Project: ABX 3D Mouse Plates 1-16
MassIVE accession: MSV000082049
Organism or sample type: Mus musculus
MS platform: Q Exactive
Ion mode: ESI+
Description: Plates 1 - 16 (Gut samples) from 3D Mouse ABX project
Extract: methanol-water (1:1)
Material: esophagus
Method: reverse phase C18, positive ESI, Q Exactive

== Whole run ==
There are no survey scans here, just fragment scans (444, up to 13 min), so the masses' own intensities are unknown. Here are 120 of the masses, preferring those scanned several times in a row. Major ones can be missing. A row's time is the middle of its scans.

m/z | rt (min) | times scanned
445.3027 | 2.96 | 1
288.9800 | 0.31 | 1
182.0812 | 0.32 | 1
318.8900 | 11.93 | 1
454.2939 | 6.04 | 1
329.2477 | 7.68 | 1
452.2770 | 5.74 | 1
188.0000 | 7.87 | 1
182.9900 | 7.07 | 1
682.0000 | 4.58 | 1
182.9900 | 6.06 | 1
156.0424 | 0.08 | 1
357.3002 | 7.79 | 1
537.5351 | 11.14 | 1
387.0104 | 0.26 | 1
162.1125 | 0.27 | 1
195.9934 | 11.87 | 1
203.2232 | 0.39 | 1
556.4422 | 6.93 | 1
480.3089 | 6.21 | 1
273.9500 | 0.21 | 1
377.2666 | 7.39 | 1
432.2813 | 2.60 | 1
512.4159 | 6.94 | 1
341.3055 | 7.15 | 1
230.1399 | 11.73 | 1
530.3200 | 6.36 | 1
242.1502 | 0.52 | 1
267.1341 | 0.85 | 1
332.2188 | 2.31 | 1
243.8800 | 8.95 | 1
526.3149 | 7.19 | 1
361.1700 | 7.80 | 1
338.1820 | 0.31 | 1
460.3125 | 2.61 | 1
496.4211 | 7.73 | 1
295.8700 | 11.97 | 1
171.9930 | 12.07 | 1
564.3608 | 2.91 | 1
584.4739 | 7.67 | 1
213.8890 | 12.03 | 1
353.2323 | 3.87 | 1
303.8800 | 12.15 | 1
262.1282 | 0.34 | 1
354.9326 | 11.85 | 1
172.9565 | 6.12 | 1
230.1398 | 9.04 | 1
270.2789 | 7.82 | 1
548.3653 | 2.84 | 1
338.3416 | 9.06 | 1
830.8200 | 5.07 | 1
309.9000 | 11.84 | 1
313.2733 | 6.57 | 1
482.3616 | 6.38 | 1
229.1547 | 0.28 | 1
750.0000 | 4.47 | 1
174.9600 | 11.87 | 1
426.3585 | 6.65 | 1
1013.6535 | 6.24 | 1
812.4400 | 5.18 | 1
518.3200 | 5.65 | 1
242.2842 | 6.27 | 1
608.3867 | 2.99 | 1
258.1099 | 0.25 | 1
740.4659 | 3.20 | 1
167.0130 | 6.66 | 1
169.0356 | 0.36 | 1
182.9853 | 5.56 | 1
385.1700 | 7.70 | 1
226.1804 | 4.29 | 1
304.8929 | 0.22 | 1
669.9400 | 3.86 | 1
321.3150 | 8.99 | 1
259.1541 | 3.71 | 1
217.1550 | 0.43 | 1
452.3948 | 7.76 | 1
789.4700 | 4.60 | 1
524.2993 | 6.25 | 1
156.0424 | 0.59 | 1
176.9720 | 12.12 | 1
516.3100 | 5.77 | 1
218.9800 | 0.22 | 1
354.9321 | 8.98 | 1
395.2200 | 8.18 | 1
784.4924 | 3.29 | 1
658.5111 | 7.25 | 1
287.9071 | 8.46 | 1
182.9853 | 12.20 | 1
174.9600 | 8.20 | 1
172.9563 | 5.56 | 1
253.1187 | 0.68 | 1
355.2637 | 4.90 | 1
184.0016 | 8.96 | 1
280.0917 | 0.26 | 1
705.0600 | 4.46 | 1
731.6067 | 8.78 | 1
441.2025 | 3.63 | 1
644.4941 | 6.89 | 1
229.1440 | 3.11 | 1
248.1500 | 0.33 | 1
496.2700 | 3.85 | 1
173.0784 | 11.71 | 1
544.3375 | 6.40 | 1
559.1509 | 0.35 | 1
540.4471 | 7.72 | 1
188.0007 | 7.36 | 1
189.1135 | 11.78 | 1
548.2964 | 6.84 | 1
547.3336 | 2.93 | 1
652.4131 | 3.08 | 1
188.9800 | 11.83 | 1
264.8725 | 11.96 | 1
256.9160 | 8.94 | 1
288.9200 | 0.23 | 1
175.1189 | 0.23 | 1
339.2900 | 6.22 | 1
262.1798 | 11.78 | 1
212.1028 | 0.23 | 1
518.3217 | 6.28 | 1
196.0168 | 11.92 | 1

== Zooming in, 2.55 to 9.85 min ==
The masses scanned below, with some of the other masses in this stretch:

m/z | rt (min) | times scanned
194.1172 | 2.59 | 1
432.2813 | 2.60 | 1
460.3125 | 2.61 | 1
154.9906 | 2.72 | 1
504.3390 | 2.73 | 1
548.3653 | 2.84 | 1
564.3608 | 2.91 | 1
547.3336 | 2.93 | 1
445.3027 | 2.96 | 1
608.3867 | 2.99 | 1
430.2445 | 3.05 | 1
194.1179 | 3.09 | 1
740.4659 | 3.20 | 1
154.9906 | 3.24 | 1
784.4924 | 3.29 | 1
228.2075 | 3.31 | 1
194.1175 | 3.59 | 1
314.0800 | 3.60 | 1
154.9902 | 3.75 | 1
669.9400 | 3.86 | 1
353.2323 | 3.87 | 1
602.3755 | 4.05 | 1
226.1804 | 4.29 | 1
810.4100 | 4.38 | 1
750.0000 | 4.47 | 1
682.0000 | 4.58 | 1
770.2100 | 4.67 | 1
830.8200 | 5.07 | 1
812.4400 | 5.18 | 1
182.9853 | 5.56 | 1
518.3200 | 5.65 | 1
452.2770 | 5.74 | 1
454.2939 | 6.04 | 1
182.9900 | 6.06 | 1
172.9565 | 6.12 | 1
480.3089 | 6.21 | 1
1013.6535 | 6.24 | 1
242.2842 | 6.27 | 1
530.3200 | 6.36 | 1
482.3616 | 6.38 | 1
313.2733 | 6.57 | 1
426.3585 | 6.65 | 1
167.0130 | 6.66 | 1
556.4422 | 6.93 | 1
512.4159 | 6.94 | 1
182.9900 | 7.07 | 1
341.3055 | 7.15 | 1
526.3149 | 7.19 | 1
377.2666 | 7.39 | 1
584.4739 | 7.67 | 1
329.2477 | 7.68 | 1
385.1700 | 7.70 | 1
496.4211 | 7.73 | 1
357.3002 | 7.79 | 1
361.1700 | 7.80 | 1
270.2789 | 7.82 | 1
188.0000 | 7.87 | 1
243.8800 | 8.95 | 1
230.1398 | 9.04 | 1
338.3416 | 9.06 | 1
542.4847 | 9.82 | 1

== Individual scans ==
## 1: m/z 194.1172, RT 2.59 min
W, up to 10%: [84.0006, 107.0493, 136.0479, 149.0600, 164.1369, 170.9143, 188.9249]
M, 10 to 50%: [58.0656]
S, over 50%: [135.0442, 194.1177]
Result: Precursor loses C3H9N to 135.0442. [M]+ of C11H16NO2; best candidate, uncertain: (4-carboxyphenyl)methyl-trimethylazanium, C[N+](C)(C)Cc1ccc(C(=O)O)cc1.
Structure candidates for C11H16NO2 [M]+, most likely first: (4-carboxyphenyl)methyl-trimethylazanium, C[N+](C)(C)Cc1ccc(C(=O)O)cc1, p=0.57; (3-carboxyphenyl)methyl-trimethylazanium, C[N+](C)(C)Cc1cccc(C(=O)O)c1, p=0.06; not listed, p=0.37

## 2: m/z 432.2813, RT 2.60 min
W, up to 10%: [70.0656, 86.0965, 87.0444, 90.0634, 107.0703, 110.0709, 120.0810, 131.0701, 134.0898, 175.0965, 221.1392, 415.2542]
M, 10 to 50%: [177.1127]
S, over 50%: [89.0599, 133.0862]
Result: Likely Nonaethylene glycol, OCCOCCOCCOCCOCCOCCOCCOCCOCCO (C18H38O10, [M+NH4]+). Class: Organooxygen compounds.
Structure candidates for C18H38O10 [M+NH4]+, most likely first: Nonaethylene glycol, OCCOCCOCCOCCOCCOCCOCCOCCOCCO, p=0.88; not listed, p=0.12

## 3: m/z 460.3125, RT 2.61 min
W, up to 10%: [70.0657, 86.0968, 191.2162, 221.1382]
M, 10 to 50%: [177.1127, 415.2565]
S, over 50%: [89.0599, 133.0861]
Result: Fragment formulas: 221.1382 C10H21O5+, 177.1127 C8H17O4+, 133.0861 C6H13O3+, 89.0599 C4H9O2+. [M+NH4]+ of C20H42O10; best candidate, uncertain: PEG-10EO, CCOCCOCCOCCOCCOCCOCCOCCOCCOCCO. Class: Organooxygen compounds.
Structure candidates for C20H42O10 [M+NH4]+, most likely first: PEG-10EO, CCOCCOCCOCCOCCOCCOCCOCCOCCOCCO, p=0.53; not listed, p=0.47

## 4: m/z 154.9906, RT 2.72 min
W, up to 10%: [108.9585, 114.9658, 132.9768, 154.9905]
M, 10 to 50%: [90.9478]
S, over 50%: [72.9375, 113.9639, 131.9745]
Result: Reads as inorganic or metal-containing ion.

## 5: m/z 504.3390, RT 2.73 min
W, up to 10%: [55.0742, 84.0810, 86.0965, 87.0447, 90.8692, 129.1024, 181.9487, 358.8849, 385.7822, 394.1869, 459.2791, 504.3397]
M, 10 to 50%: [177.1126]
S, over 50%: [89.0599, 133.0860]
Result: [M+NH4]+ of C22H46O11; best candidate, uncertain: CCOCCOCCOCCOCCOCCOCCOCCOCCOCCOCCO. Class: Organooxygen compounds.
Structure candidates for C22H46O11 [M+NH4]+, most likely first: CCOCCOCCOCCOCCOCCOCCOCCOCCOCCOCCO, p=0.62; OCCOCCOCCOCCOCCCCOCCOCCOCCOCCOCCO, p=0.03; not listed, p=0.35

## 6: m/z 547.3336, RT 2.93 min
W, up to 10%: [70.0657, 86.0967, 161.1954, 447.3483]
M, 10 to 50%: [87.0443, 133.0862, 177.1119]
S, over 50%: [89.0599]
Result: [M+H]+ of C24H50O13; best candidate, uncertain: dodecaethylene glycol, OCCOCCOCCOCCOCCOCCOCCOCCOCCOCCOCCOCCO. Class: Organooxygen compounds.
Structure candidates for C24H50O13 [M+H]+, most likely first: dodecaethylene glycol, OCCOCCOCCOCCOCCOCCOCCOCCOCCOCCOCCOCCO, p=0.62; not listed, p=0.38

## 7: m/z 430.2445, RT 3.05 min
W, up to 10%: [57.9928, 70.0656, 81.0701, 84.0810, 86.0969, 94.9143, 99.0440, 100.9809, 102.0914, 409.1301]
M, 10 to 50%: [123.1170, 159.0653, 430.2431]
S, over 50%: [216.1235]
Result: Assigned ions: 216.1235 C10H18NO4+, 159.0653 C7H11O4+, 123.1170 C9H15+, 102.0914 C5H12NO+. Likely COC(=O)CCC(=O)OCCN1C(C)(C)CC(OC(=O)CCC(=O)OC)CC1(C)C (C21H35NO8, [M+H]+). Class: Carboxylic acids and derivatives.
Structure candidates for C21H35NO8 [M+H]+, most likely first: COC(=O)CCC(=O)OCCN1C(C)(C)CC(OC(=O)CCC(=O)OC)CC1(C)C, p=0.76; not listed, p=0.24

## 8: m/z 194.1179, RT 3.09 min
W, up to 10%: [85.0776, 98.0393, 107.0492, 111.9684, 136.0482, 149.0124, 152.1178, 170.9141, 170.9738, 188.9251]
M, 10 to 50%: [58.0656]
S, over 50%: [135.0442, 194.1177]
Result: Precursor loses C3H9N to 135.0442. Peaks explained: 135.0442 C8H7O2+, 58.0656 C3H8N+. [M]+ of C11H16NO2; best candidate, uncertain: (4-carboxyphenyl)methyl-trimethylazanium, C[N+](C)(C)Cc1ccc(C(=O)O)cc1.
Structure candidates for C11H16NO2 [M]+, most likely first: (4-carboxyphenyl)methyl-trimethylazanium, C[N+](C)(C)Cc1ccc(C(=O)O)cc1, p=0.58; (3-carboxyphenyl)methyl-trimethylazanium, C[N+](C)(C)Cc1cccc(C(=O)O)c1, p=0.06; not listed, p=0.36

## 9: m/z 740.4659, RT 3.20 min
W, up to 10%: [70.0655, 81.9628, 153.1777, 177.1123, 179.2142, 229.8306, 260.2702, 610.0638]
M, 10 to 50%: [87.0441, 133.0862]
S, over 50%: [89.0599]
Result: Likely HO-PEG16-OH, OCCOCCOCCOCCOCCOCCOCCOCCOCCOCCOCCOCCOCCOCCOCCOCCO (C32H66O17, [M+NH4]+). Class: Organooxygen compounds.
Structure candidates for C32H66O17 [M+NH4]+, most likely first: HO-PEG16-OH, OCCOCCOCCOCCOCCOCCOCCOCCOCCOCCOCCOCCOCCOCCOCCOCCO, p=0.82; not listed, p=0.18

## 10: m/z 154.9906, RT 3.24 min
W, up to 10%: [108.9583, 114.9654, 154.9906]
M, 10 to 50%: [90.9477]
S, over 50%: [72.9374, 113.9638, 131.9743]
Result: Reads as inorganic or metal-containing ion.

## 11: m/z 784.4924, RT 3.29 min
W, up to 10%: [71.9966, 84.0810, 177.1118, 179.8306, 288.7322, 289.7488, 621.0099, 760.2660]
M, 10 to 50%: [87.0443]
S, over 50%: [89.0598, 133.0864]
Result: Peaks explained: 177.1118 C8H17O4+, 133.0864 C6H13O3+, 89.0598 C4H9O2+, 87.0443 C4H7O2+. Likely HO-PEG17-OH, OCCOCCOCCOCCOCCOCCOCCOCCOCCOCCOCCOCCOCCOCCOCCOCCOCCO (C34H70O18, [M+NH4]+). Class: Organooxygen compounds.
Structure candidates for C34H70O18 [M+NH4]+, most likely first: HO-PEG17-OH, OCCOCCOCCOCCOCCOCCOCCOCCOCCOCCOCCOCCOCCOCCOCCOCCOCCO, p=0.85; not listed, p=0.15

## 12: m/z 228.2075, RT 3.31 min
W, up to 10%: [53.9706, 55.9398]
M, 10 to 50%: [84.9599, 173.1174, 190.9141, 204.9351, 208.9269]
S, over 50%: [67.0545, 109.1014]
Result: By mass alone: 109.1014 C8H13+, 67.0545 C5H7+. No formula scored well. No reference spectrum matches.

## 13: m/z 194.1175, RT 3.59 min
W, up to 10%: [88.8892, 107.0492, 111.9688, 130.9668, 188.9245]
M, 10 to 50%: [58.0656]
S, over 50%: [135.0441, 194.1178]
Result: Precursor loses C3H9N to 135.0441. [M]+ of C11H16NO2; best candidate, uncertain: (4-carboxyphenyl)methyl-trimethylazanium, C[N+](C)(C)Cc1ccc(C(=O)O)cc1.
Structure candidates for C11H16NO2 [M]+, most likely first: (4-carboxyphenyl)methyl-trimethylazanium, C[N+](C)(C)Cc1ccc(C(=O)O)cc1, p=0.58; (3-carboxyphenyl)methyl-trimethylazanium, C[N+](C)(C)Cc1cccc(C(=O)O)c1, p=0.06; not listed, p=0.36

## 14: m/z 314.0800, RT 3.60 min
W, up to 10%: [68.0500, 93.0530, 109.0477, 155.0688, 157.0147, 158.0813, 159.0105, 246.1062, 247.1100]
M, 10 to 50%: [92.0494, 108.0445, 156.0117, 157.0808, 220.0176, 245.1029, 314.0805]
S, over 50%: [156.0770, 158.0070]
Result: By mass alone: 158.0813 C7H12NO3+, 156.0770 C6H10N3O2+, 108.0445 C6H6NO+, 92.0494 C6H6N+. No formula scored well. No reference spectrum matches.

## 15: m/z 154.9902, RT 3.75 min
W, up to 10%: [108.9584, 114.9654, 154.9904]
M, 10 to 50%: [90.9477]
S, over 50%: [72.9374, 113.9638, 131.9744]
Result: Reads as inorganic or metal-containing ion.

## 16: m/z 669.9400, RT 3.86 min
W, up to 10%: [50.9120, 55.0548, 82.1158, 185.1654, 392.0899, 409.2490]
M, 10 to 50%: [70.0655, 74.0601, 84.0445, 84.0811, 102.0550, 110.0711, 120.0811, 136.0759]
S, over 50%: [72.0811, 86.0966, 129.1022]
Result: By mass alone: 129.1022 C6H13N2O+, 86.0966 C5H12N+, 84.0811 C5H10N+, 72.0811 C4H10N+, 70.0655 C4H8N+. Often a marker: 86.0966 (leucine or isoleucine immonium), 84.0811 (lysine or pipecolate immonium), 70.0655 (proline immonium); isomers are possible. No formula scored well. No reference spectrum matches.

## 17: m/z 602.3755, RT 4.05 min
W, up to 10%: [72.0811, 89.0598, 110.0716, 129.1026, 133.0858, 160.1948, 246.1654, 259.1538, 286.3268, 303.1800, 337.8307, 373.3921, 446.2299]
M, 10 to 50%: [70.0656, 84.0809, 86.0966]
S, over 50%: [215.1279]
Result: Peaks explained: 259.1538 C13H23O5+, 215.1279 C11H19O4+, 89.0598 C4H9O2+. C27H56NO13+; most likely C27H52O13 as [M+NH4]+. No structure assigned.
Structure candidates for C27H52O13 [M+NH4]+, most likely first: C#CCOCCOCCOCCOCCOCCOCCOCCOCCOCCOCCOCCOCCO, p=0.48; not listed, p=0.52

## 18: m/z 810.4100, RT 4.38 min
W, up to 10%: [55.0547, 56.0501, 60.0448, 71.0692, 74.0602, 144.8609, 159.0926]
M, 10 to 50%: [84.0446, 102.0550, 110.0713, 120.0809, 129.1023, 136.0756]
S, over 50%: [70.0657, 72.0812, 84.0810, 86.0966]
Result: By mass alone: 120.0809 C8H10N+, 86.0966 C5H12N+, 84.0810 C5H10N+, 72.0812 C4H10N+, 70.0657 C4H8N+. Often a marker: 120.0809 (phenylalanine immonium), 86.0966 (leucine or isoleucine immonium), 84.0810 (lysine or pipecolate immonium); isomers are possible. No formula scored well. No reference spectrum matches.

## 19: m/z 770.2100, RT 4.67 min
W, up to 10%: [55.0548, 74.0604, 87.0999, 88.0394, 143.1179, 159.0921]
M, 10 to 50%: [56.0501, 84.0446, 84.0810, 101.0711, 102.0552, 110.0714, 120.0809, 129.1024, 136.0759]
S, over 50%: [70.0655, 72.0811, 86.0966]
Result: By mass alone: 86.0966 C5H12N+, 84.0810 C5H10N+, 84.0446 C4H6NO+, 72.0811 C4H10N+, 70.0655 C4H8N+. Often a marker: 86.0966 (leucine or isoleucine immonium), 84.0810 (lysine or pipecolate immonium), 84.0446 (glutamate or glutamine fragment); isomers are possible. No formula scored well. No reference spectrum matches.

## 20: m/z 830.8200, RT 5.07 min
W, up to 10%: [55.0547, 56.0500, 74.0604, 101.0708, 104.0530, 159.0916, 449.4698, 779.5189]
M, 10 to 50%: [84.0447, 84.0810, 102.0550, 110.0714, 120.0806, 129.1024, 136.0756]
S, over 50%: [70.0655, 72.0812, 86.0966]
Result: By mass alone: 129.1024 C6H13N2O+, 86.0966 C5H12N+, 84.0810 C5H10N+, 72.0812 C4H10N+, 70.0655 C4H8N+. Often a marker: 86.0966 (leucine or isoleucine immonium), 84.0810 (lysine or pipecolate immonium), 70.0655 (proline immonium); isomers are possible. No formula scored well. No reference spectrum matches.

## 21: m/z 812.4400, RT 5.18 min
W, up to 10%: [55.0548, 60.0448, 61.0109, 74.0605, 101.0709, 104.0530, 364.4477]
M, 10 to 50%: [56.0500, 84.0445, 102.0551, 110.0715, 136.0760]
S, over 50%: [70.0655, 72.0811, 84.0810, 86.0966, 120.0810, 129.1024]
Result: By mass alone: 120.0810 C8H10N+, 86.0966 C5H12N+, 84.0810 C5H10N+, 72.0811 C4H10N+, 70.0655 C4H8N+. Often a marker: 120.0810 (phenylalanine immonium), 86.0966 (leucine or isoleucine immonium), 84.0810 (lysine or pipecolate immonium); isomers are possible. No formula scored well. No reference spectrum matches.

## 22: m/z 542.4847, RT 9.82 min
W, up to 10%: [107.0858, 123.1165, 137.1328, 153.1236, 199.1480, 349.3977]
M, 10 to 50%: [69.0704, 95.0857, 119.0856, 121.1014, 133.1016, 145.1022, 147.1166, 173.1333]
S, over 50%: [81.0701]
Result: By mass alone: 121.1014 C9H13+, 119.0856 C9H11+, 95.0857 C7H11+, 81.0701 C6H9+, 69.0704 C5H9+. No formula scored well. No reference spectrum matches.

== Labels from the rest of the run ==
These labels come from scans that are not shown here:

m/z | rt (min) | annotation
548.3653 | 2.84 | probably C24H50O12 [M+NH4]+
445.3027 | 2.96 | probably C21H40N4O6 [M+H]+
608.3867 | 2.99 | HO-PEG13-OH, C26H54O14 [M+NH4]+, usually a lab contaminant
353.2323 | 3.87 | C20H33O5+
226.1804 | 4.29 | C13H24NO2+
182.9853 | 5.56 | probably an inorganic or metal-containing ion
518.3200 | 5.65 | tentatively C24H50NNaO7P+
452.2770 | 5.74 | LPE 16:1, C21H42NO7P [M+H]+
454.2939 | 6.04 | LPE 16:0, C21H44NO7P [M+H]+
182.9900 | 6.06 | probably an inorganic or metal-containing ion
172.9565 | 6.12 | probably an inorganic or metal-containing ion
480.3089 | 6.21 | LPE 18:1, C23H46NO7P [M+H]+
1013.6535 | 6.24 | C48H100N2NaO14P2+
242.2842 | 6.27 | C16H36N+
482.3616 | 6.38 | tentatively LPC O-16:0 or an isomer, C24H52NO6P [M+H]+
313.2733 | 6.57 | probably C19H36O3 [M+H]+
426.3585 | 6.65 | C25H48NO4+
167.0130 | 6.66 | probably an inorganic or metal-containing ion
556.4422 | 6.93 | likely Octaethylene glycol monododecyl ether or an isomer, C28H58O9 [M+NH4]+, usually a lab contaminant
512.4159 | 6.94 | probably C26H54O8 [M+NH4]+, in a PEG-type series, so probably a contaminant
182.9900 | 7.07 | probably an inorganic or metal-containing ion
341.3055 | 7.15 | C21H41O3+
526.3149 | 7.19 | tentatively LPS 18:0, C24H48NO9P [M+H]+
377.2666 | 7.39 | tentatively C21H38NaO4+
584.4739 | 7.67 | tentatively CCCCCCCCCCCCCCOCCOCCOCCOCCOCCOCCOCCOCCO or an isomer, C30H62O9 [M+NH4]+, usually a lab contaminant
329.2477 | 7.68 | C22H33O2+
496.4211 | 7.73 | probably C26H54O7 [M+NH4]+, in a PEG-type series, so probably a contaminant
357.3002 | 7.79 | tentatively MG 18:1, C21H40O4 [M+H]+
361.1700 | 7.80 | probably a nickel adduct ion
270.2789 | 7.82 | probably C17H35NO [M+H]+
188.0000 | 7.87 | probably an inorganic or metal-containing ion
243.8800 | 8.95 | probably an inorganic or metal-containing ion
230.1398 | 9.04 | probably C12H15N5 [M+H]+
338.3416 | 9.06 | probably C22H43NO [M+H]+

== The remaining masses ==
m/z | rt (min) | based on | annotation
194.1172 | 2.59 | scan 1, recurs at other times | tentatively (4-carboxyphenyl)methyl-trimethylazanium, C11H16NO2 [M]+, usually a lab contaminant (perhaps background, or a peak's tail)
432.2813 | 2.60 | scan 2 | likely Nonaethylene glycol, C18H38O10 [M+NH4]+, usually a lab contaminant
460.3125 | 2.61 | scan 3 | tentatively PEG-10EO, C20H42O10 [M+NH4]+, usually a lab contaminant
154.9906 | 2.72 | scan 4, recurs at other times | probably an inorganic or metal-containing ion (perhaps background, or a peak's tail)
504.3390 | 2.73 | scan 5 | tentatively CCOCCOCCOCCOCCOCCOCCOCCOCCOCCOCCO, C22H46O11 [M+NH4]+, usually a lab contaminant
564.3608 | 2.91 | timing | probably [M+NH4]+ of the molecule that gives 547.3336 (tentatively dodecaethylene glycol), usually a lab contaminant
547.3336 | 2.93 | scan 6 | tentatively dodecaethylene glycol, C24H50O13 [M+H]+, usually a lab contaminant
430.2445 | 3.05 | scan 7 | likely COC(=O)CCC(=O)OCCN1C(C)(C)CC(OC(=O)CCC(=O)OC)CC1(C)C, C21H35NO8 [M+H]+, usually a lab contaminant
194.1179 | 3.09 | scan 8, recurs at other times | tentatively (4-carboxyphenyl)methyl-trimethylazanium, C11H16NO2 [M]+, usually a lab contaminant (perhaps background, or a peak's tail)
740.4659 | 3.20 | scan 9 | likely HO-PEG16-OH, C32H66O17 [M+NH4]+, usually a lab contaminant
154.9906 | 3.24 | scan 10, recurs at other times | probably an inorganic or metal-containing ion (perhaps background, or a peak's tail)
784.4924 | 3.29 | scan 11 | likely HO-PEG17-OH, C34H70O18 [M+NH4]+, usually a lab contaminant
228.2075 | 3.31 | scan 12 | unknown
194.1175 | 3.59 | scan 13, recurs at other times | tentatively (4-carboxyphenyl)methyl-trimethylazanium, C11H16NO2 [M]+, usually a lab contaminant (perhaps background, or a peak's tail)
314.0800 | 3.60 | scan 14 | unknown
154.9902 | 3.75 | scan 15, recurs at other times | probably an inorganic or metal-containing ion (perhaps background, or a peak's tail)
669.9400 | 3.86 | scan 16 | unknown
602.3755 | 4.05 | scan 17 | probably C27H52O13 [M+NH4]+
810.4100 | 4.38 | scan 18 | unknown
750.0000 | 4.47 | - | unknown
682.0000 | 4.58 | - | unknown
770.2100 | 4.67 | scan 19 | unknown
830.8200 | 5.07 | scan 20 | unknown
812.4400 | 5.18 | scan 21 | unknown
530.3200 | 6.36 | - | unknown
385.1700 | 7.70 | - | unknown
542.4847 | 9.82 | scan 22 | unknown

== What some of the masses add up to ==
- At 2.93 min, 2 masses probably come from one molecule, tentatively dodecaethylene glycol (C24H50O13), usually a lab contaminant: 547.3336 [M+H]+ and 564.3608 [M+NH4]+.